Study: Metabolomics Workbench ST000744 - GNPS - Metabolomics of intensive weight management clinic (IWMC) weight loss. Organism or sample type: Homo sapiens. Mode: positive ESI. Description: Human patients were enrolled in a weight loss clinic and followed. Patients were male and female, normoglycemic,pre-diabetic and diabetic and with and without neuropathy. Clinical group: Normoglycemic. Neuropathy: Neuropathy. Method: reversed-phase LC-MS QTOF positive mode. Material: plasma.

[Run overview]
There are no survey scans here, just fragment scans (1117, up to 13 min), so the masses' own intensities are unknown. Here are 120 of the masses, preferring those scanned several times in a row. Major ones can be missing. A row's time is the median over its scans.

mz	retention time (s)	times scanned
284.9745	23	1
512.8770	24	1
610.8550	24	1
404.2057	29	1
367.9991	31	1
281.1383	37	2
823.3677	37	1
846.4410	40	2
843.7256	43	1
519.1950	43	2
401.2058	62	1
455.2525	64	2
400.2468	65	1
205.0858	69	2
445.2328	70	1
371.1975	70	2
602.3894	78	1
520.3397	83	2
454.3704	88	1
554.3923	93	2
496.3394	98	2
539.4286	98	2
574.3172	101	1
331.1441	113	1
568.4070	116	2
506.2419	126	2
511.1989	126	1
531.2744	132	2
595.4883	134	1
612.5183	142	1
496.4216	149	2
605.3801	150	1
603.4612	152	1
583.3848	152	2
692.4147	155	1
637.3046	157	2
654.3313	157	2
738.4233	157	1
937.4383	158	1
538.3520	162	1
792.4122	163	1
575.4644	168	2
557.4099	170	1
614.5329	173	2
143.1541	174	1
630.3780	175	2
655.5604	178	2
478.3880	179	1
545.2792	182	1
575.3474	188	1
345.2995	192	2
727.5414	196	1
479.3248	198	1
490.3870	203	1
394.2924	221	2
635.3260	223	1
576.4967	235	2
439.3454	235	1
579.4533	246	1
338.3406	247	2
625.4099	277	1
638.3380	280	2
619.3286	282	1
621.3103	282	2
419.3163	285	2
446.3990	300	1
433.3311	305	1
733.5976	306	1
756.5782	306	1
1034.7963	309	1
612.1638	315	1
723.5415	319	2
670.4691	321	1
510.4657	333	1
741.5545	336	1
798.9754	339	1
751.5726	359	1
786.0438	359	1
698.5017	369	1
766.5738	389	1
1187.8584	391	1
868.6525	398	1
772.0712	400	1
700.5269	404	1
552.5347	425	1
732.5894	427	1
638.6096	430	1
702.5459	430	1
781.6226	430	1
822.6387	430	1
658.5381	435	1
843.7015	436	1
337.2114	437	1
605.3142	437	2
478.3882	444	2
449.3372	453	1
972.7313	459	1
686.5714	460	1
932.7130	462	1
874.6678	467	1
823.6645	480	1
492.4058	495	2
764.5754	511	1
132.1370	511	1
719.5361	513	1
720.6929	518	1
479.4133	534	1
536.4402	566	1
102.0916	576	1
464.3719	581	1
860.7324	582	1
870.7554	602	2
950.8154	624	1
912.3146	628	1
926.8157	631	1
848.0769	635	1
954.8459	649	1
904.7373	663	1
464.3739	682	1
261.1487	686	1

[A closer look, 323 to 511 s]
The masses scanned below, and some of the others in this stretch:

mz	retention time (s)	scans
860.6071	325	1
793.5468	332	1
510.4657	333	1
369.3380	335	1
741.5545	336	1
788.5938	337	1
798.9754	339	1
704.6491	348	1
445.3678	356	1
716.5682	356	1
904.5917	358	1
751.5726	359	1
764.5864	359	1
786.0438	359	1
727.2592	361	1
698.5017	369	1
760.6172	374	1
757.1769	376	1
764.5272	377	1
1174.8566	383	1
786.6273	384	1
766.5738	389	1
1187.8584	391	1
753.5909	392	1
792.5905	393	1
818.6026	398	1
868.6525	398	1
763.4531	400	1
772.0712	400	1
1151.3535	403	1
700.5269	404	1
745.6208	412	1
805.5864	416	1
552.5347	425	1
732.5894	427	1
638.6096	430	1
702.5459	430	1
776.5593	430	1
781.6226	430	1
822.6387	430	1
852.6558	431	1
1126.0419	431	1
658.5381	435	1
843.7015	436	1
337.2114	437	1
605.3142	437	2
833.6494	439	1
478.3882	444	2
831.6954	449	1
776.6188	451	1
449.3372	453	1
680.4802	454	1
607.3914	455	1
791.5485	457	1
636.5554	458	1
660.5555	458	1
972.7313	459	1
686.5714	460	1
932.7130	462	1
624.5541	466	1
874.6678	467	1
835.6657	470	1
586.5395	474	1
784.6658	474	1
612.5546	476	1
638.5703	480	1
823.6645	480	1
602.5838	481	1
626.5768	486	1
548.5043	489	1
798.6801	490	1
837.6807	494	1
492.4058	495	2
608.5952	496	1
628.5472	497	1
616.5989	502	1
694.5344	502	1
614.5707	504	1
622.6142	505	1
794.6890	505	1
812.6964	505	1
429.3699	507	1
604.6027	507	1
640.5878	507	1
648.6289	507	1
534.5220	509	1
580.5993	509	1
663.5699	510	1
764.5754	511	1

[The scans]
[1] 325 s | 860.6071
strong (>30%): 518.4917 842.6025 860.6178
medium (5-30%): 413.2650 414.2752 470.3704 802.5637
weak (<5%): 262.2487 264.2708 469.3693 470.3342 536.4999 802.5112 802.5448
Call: C46H86NO13+; most likely C46H85NO13 as [M+H]+. No structure assigned.
Peaks:
  860.6178 = C46H86NO13+ (precursor)
  842.6025 = C46H84NO12+ (H2O lost)
  802.5637 = C43H80NO12+ (C3H6O lost)
  802.5448 = C43H78O13+•
  536.4999 = C34H66NO3+
  518.4917 = C34H64NO2+
  470.3342 = C22H48NO9+
  414.2752 = C26H38O4+•

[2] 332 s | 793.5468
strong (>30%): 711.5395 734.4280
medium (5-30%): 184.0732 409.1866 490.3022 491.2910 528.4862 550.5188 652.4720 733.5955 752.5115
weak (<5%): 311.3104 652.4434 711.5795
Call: Ion formula C42H79N2NaO8P+; adduct and structure open. Another ion of the same compound would help confirm this.
Peaks:
  491.2910 = C26H45NaO5P+

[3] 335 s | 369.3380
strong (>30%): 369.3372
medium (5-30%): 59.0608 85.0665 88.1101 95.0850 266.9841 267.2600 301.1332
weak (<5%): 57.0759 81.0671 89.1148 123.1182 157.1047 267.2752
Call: Best ion formula, uncertain: C23H45O3+. This scan alone may not settle the call.

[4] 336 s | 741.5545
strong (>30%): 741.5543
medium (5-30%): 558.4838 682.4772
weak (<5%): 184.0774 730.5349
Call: C39H79N2NaO7P+; most likely C39H79N2O7P as [M+Na]+. No structure assigned. Class: Sphingolipids.
Peaks:
  741.5543 = C39H79N2NaO7P+ (precursor)
  682.4772 = C36H70NNaO7P+ (C3H9N lost)

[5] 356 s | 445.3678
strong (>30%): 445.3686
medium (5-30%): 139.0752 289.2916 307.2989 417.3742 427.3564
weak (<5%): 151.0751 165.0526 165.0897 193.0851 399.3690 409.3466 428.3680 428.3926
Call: Ion formula C29H49O3+; adduct and structure open.
Peaks:
  445.3686 = C29H49O3+ (precursor)
  427.3564 = C29H47O2+ (H2O lost)
  417.3742 = C28H49O2+ (CO lost)
  409.3466 = C29H45O+ (2 H2O lost)
  307.2989 = C21H39O+ (C8H10O2 lost)
  193.0851 = C11H13O3+
  165.0897 = C10H13O2+
  151.0751 = C9H11O2+
  139.0752 = C8H11O2+

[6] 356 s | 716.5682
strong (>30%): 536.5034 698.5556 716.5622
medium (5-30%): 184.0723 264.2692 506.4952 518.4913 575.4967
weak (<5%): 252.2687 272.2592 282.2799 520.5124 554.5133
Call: C40H78NO9+; most likely C40H77NO9 as [M+H]+. No structure assigned.
Peaks:
  716.5622 = C40H78NO9+ (precursor)
  698.5556 = C40H76NO8+ (H2O lost)
  554.5133 = C34H68NO4+ (C6H10O5 lost)
  536.5034 = C34H66NO3+ (C6H12O6 lost)
  518.4913 = C34H64NO2+ (C6H14O7 lost)
  506.4952 = C33H64NO2+
  264.2692 = C18H34N+
  252.2687 = C17H34N+

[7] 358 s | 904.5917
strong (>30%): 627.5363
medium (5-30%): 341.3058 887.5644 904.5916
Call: Ion formula C47H87NO13P+; adduct and structure open.
Peaks:
  904.5916 = C47H87NO13P+ (precursor)
  887.5644 = C47H84O13P+ (NH3 lost)
  341.3058 = C21H41O3+

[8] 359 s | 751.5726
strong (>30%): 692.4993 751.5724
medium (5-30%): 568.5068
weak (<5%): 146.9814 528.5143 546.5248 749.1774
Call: Ion formula C41H81N2NaO6P+; adduct and structure open. Class: Sphingolipids.
Peaks:
  751.5724 = C41H81N2NaO6P+ (precursor)
  692.4993 = C38H72NNaO6P+ (C3H9N lost)

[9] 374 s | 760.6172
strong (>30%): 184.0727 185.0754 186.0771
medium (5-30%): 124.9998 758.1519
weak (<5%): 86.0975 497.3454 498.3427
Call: Level 3: PC O-35:1 | C43H86NO7P | [M+H]+.
Peaks:
  184.0727 = C5H15NO4P+
  124.9998 = C2H6O4P+

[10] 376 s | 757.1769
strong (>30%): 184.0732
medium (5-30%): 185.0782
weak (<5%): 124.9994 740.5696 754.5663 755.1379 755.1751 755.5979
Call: Candidate ion formulas, none certain: C37H34NaO16+, score 0.09. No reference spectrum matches.

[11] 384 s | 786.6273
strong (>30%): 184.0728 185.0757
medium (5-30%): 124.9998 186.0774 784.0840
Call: Best ion formula, uncertain: C45H87NO7P+.

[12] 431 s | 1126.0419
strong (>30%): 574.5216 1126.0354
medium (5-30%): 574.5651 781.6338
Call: Best ion formula, uncertain: C70H138N2NaO6+. Another ion of the same compound would help confirm this. Much of the strong signal is not assigned to this ion.

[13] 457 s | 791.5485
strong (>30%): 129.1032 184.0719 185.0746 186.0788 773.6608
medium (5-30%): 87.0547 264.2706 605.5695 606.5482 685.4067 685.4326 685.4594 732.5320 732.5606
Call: By mass alone: 87.0547 C3H7N2O+. No formula scored well. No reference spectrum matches.

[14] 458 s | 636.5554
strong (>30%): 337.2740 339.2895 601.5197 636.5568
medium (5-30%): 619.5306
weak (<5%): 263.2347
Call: [M+NH4]+ of DG 18:1_18:2, C39H70O5 (rule-based lipid annotation).
Peaks:
  636.5568 = C39H74NO5+ (precursor)
  619.5306 = C39H71O5+ (NH3 lost)
  601.5197 = C39H69O4+ (H2O + NH3 lost)
  339.2895 = C21H39O3+
  337.2740 = C21H37O3+

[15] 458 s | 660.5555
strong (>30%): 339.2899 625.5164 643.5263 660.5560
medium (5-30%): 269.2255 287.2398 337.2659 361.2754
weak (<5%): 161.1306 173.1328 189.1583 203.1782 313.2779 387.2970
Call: [M+NH4]+ of DG 18:1_20:4, C41H70O5 (rule-based lipid annotation).
Peaks:
  660.5560 = C41H74NO5+ (precursor)
  643.5263 = C41H71O5+ (NH3 lost)
  625.5164 = C41H69O4+ (H2O + NH3 lost)
  361.2754 = C26H35N+•
  339.2899 = C21H39O3+
  269.2255 = C20H29+
  203.1782 = C15H23+

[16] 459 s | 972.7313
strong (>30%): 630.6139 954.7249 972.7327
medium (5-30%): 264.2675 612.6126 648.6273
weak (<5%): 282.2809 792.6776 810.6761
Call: Lipid Hex2Cer 18:1;O2/24:1 (C54H101NO13, [M+H]+), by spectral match.
Peaks:
  972.7327 = C54H102NO13+ (precursor)
  954.7249 = C54H100NO12+ (H2O lost)
  810.6761 = C48H92NO8+ (C6H10O5 lost)
  630.6139 = C42H80NO2+
  264.2675 = C18H34N+

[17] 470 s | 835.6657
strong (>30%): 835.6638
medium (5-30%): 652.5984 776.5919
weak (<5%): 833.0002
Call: Lipid SM 42:2;O2 (C47H93N2O6P, [M+Na]+); chains and positions are not fixed.
Peaks:
  835.6638 = C47H93N2NaO6P+ (precursor)
  776.5919 = C44H84NNaO6P+ (C3H9N lost)

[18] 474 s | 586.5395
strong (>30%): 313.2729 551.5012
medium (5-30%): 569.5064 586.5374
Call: Lipid: DG 16:0_16:0 (C35H68O5, [M+NH4]+). The spectrum gives chain length, not branching or attachment site.
Peaks:
  586.5374 = C35H72NO5+ (precursor)
  551.5012 = C35H67O4+ (H2O + NH3 lost)
  313.2729 = C19H37O3+

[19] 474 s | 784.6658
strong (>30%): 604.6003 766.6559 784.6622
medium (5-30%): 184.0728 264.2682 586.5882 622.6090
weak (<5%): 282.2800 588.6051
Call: C46H90NO8+; most likely C46H89NO8 as [M+H]+. No structure assigned. Class: Sphingolipids.
Peaks:
  784.6622 = C46H90NO8+ (precursor)
  766.6559 = C46H88NO7+ (H2O lost)
  622.6090 = C40H80NO3+ (C6H10O5 lost)
  604.6003 = C40H78NO2+ (C6H12O6 lost)
  586.5882 = C40H76NO+ (C6H14O7 lost)
  264.2682 = C18H34N+

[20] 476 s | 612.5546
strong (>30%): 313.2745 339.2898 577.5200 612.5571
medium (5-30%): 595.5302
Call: The fragments point to diacylglycerol: DG 16:0_18:1, C37H70O5, [M+NH4]+.
Peaks:
  612.5571 = C37H74NO5+ (precursor)
  595.5302 = C37H71O5+ (NH3 lost)
  577.5200 = C37H69O4+ (H2O + NH3 lost)
  339.2898 = C21H39O3+
  313.2745 = C19H37O3+

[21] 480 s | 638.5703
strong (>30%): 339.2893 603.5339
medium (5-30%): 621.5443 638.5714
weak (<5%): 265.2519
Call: DG 18:1_18:1, C39H72O5, [M+NH4]+; diacylglycerol by its class-specific fragments.
Peaks:
  638.5714 = C39H76NO5+ (precursor)
  621.5443 = C39H73O5+ (NH3 lost)
  603.5339 = C39H71O4+ (H2O + NH3 lost)
  339.2893 = C21H39O3+

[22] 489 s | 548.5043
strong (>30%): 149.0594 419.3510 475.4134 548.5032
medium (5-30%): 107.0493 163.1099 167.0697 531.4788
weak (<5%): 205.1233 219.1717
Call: Ion formula C35H66NO3+; adduct and structure open. Class: Fatty Acyls.
Peaks:
  548.5032 = C35H66NO3+ (precursor)
  531.4788 = C35H63O3+ (NH3 lost)
  475.4134 = C31H55O3+ (C4H11N lost)
  419.3510 = C27H47O3+ (C8H19N lost)
  167.0697 = C9H11O3+
  149.0594 = C9H9O2+
  107.0493 = C7H7O+

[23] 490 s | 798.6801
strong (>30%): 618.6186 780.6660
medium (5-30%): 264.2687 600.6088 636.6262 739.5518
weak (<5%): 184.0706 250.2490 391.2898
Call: C47H92NO8+; most likely C47H91NO8 as [M+H]+. No structure assigned.
Peaks:
  780.6660 = C47H90NO7+ (H2O lost)
  636.6262 = C41H82NO3+ (C6H10O5 lost)
  618.6186 = C41H80NO2+ (C6H12O6 lost)
  600.6088 = C41H78NO+ (C6H14O7 lost)
  264.2687 = C18H34N+

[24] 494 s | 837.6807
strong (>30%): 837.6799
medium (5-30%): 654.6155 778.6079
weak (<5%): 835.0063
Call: Lipid SM 42:1;O2 (C47H95N2O6P, [M+Na]+); chains and positions are not fixed.
Peaks:
  837.6799 = C47H95N2NaO6P+ (precursor)
  778.6079 = C44H86NNaO6P+ (C3H9N lost)

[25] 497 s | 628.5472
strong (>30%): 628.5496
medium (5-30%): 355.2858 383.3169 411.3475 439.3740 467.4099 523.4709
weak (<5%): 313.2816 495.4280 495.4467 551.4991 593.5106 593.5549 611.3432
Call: Lipid: TG 34:0 (C37H70O6, [M+NH4]+). Sum composition; the individual chains are not resolved.
Peaks:
  628.5496 = C37H74NO6+ (precursor)
  593.5106 = C37H69O5+ (H2O + NH3 lost)
  551.4991 = C35H67O4+ (C2H7NO2 lost)
  523.4709 = C33H63O4+ (C4H11NO2 lost)
  467.4099 = C29H55O4+ (C8H19NO2 lost)
  411.3475 = C25H47O4+
  383.3169 = C23H43O4+
  355.2858 = C21H39O4+

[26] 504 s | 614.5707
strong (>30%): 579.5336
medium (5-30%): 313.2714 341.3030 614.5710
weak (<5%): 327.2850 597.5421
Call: Best ion formula, uncertain: C37H76NO5+.
Peaks:
  614.5710 = C37H76NO5+ (precursor)
  579.5336 = C37H71O4+ (H2O + NH3 lost)
  341.3030 = C21H41O3+
  313.2714 = C19H37O3+

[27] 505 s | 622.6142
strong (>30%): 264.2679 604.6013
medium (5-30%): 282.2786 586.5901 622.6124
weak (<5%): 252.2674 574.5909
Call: Level 3: Cer 18:1;O2/22:0 | C40H79NO3 | [M+H]+. Double-bond positions are not determined.
Peaks:
  622.6124 = C40H80NO3+ (precursor)
  604.6013 = C40H78NO2+ (H2O lost)
  586.5901 = C40H76NO+ (2 H2O lost)
  282.2786 = C18H36NO+
  264.2679 = C18H34N+
  252.2674 = C17H34N+

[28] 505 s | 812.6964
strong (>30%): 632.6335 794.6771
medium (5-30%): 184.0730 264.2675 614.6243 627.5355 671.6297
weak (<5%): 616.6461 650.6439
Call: Ion formula C48H94NO8+; adduct and structure open.

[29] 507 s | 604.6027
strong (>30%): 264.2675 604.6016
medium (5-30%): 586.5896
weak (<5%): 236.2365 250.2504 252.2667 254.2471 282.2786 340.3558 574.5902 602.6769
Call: Comes out with scan 27, and together they fit one molecule, C40H79NO3, as [M+H]+ there and [M+H-H2O]+ here. So this ion is probably C40H78NO2+.
Peaks:
  604.6016 = C40H78NO2+ (precursor)
  586.5896 = C40H76NO+ (H2O lost)
  574.5902 = C39H76NO+ (CH2O lost)
  282.2786 = C18H36NO+
  264.2675 = C18H34N+
  252.2667 = C17H34N+
  236.2365 = C16H30N+

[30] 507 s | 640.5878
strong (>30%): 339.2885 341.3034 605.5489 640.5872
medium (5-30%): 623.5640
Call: [M+NH4]+ of DG 18:0_18:1, C39H74O5 (rule-based lipid annotation). Chain lengths come from the fragments; sn-positions and double-bond positions are open.
Peaks:
  640.5872 = C39H78NO5+ (precursor)
  605.5489 = C39H73O4+ (H2O + NH3 lost)
  341.3034 = C21H41O3+
  339.2885 = C21H39O3+

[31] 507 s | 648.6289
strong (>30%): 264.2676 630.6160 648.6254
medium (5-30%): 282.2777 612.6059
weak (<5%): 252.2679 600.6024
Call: [M+H]+ of Cer 18:1;O2/24:1, C42H81NO3 (rule-based lipid annotation).
Peaks:
  648.6254 = C42H82NO3+ (precursor)
  630.6160 = C42H80NO2+ (H2O lost)
  612.6059 = C42H78NO+ (2 H2O lost)
  282.2777 = C18H36NO+
  264.2676 = C18H34N+
  252.2679 = C17H34N+

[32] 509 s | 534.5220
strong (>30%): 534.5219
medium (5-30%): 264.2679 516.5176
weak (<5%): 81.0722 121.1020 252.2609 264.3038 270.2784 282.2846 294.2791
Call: Cer 18:1;O2/17:0, C35H69NO3, [M+H-H2O]+; ceramide by its class-specific fragments.
Peaks:
  534.5219 = C35H68NO2+ (precursor)
  294.2791 = C19H36NO+
  270.2784 = C17H36NO+
  264.2679 = C18H34N+
  121.1020 = C9H13+

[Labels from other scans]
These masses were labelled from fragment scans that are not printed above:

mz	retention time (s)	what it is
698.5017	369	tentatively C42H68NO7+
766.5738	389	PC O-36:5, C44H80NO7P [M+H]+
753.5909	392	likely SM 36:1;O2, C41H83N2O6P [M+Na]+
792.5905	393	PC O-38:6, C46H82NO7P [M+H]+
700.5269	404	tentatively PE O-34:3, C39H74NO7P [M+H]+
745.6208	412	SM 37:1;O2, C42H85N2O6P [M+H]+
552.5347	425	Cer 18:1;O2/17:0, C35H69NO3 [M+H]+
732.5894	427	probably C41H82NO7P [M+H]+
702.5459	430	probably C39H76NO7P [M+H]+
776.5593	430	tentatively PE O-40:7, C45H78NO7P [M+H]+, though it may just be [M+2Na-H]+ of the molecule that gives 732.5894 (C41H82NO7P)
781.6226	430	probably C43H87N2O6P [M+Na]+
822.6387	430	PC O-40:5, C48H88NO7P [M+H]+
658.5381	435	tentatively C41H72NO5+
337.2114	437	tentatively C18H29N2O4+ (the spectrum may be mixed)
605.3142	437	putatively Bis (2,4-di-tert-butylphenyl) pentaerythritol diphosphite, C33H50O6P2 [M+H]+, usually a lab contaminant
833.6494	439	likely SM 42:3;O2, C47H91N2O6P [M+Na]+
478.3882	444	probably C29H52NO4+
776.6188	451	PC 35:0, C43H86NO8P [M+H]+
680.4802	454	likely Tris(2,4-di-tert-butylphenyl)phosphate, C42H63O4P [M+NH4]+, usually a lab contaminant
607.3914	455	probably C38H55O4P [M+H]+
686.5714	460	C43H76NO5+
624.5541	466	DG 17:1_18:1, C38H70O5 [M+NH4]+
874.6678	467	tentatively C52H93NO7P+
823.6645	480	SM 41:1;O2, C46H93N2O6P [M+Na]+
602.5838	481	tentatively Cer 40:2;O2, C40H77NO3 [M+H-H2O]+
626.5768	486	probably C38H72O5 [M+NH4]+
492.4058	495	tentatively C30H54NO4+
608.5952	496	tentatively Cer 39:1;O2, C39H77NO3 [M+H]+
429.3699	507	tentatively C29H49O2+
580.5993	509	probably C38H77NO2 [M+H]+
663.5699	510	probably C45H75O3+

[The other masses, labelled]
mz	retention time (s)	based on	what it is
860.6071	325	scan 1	probably C46H85NO13 [M+H]+
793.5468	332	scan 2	probably C42H79N2NaO8P+
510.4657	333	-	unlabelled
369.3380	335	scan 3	tentatively C23H45O3+
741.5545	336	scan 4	probably C39H79N2O7P [M+Na]+
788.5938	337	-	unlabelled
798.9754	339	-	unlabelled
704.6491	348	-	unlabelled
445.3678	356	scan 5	C29H49O3+
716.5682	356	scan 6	probably C40H77NO9 [M+H]+
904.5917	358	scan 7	C47H87NO13P+
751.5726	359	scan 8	C41H81N2NaO6P+
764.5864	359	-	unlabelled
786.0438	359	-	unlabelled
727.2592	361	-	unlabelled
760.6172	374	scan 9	PC O-35:1, C43H86NO7P [M+H]+
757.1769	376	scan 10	unlabelled
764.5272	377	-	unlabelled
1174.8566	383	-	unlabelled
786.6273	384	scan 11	perhaps an isotope peak of C45H87NO7P+
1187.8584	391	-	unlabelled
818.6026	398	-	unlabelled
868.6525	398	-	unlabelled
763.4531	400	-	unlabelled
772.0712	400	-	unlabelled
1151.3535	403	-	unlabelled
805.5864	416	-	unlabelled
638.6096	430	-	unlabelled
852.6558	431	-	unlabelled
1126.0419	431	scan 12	tentatively C70H138N2NaO6+ (the spectrum may be mixed)
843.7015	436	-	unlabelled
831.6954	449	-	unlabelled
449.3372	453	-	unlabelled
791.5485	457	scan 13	unlabelled
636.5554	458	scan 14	DG 18:1_18:2, C39H70O5 [M+NH4]+
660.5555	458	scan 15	DG 18:1_20:4, C41H70O5 [M+NH4]+
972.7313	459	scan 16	putatively Hex2Cer 18:1;O2/24:1, C54H101NO13 [M+H]+
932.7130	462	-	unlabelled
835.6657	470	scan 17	SM 42:2;O2, C47H93N2O6P [M+Na]+
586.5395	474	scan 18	DG 16:0_16:0, C35H68O5 [M+NH4]+
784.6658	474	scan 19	probably C46H89NO8 [M+H]+
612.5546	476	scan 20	DG 16:0_18:1, C37H70O5 [M+NH4]+
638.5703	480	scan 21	DG 18:1_18:1, C39H72O5 [M+NH4]+
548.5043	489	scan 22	C35H66NO3+
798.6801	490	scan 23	probably C47H91NO8 [M+H]+
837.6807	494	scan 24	SM 42:1;O2, C47H95N2O6P [M+Na]+
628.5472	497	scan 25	TG 34:0, C37H70O6 [M+NH4]+
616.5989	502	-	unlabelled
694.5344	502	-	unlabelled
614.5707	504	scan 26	tentatively C37H76NO5+
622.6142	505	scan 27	Cer 18:1;O2/22:0, C40H79NO3 [M+H]+
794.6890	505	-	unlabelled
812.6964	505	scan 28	probably C48H94NO8+
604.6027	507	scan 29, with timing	probably [M+H-H2O]+ of the molecule that gives 622.6142 (Cer 18:1;O2/22:0)
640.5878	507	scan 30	DG 18:0_18:1, C39H74O5 [M+NH4]+
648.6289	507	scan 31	Cer 18:1;O2/24:1, C42H81NO3 [M+H]+
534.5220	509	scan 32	Cer 18:1;O2/17:0, C35H69NO3 [M+H-H2O]+
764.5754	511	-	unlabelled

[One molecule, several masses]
- At 505 s, 2 masses probably come from one molecule, Cer 18:1;O2/22:0 (C40H79NO3): 622.6142 [M+H]+ and 604.6027 [M+H-H2O]+.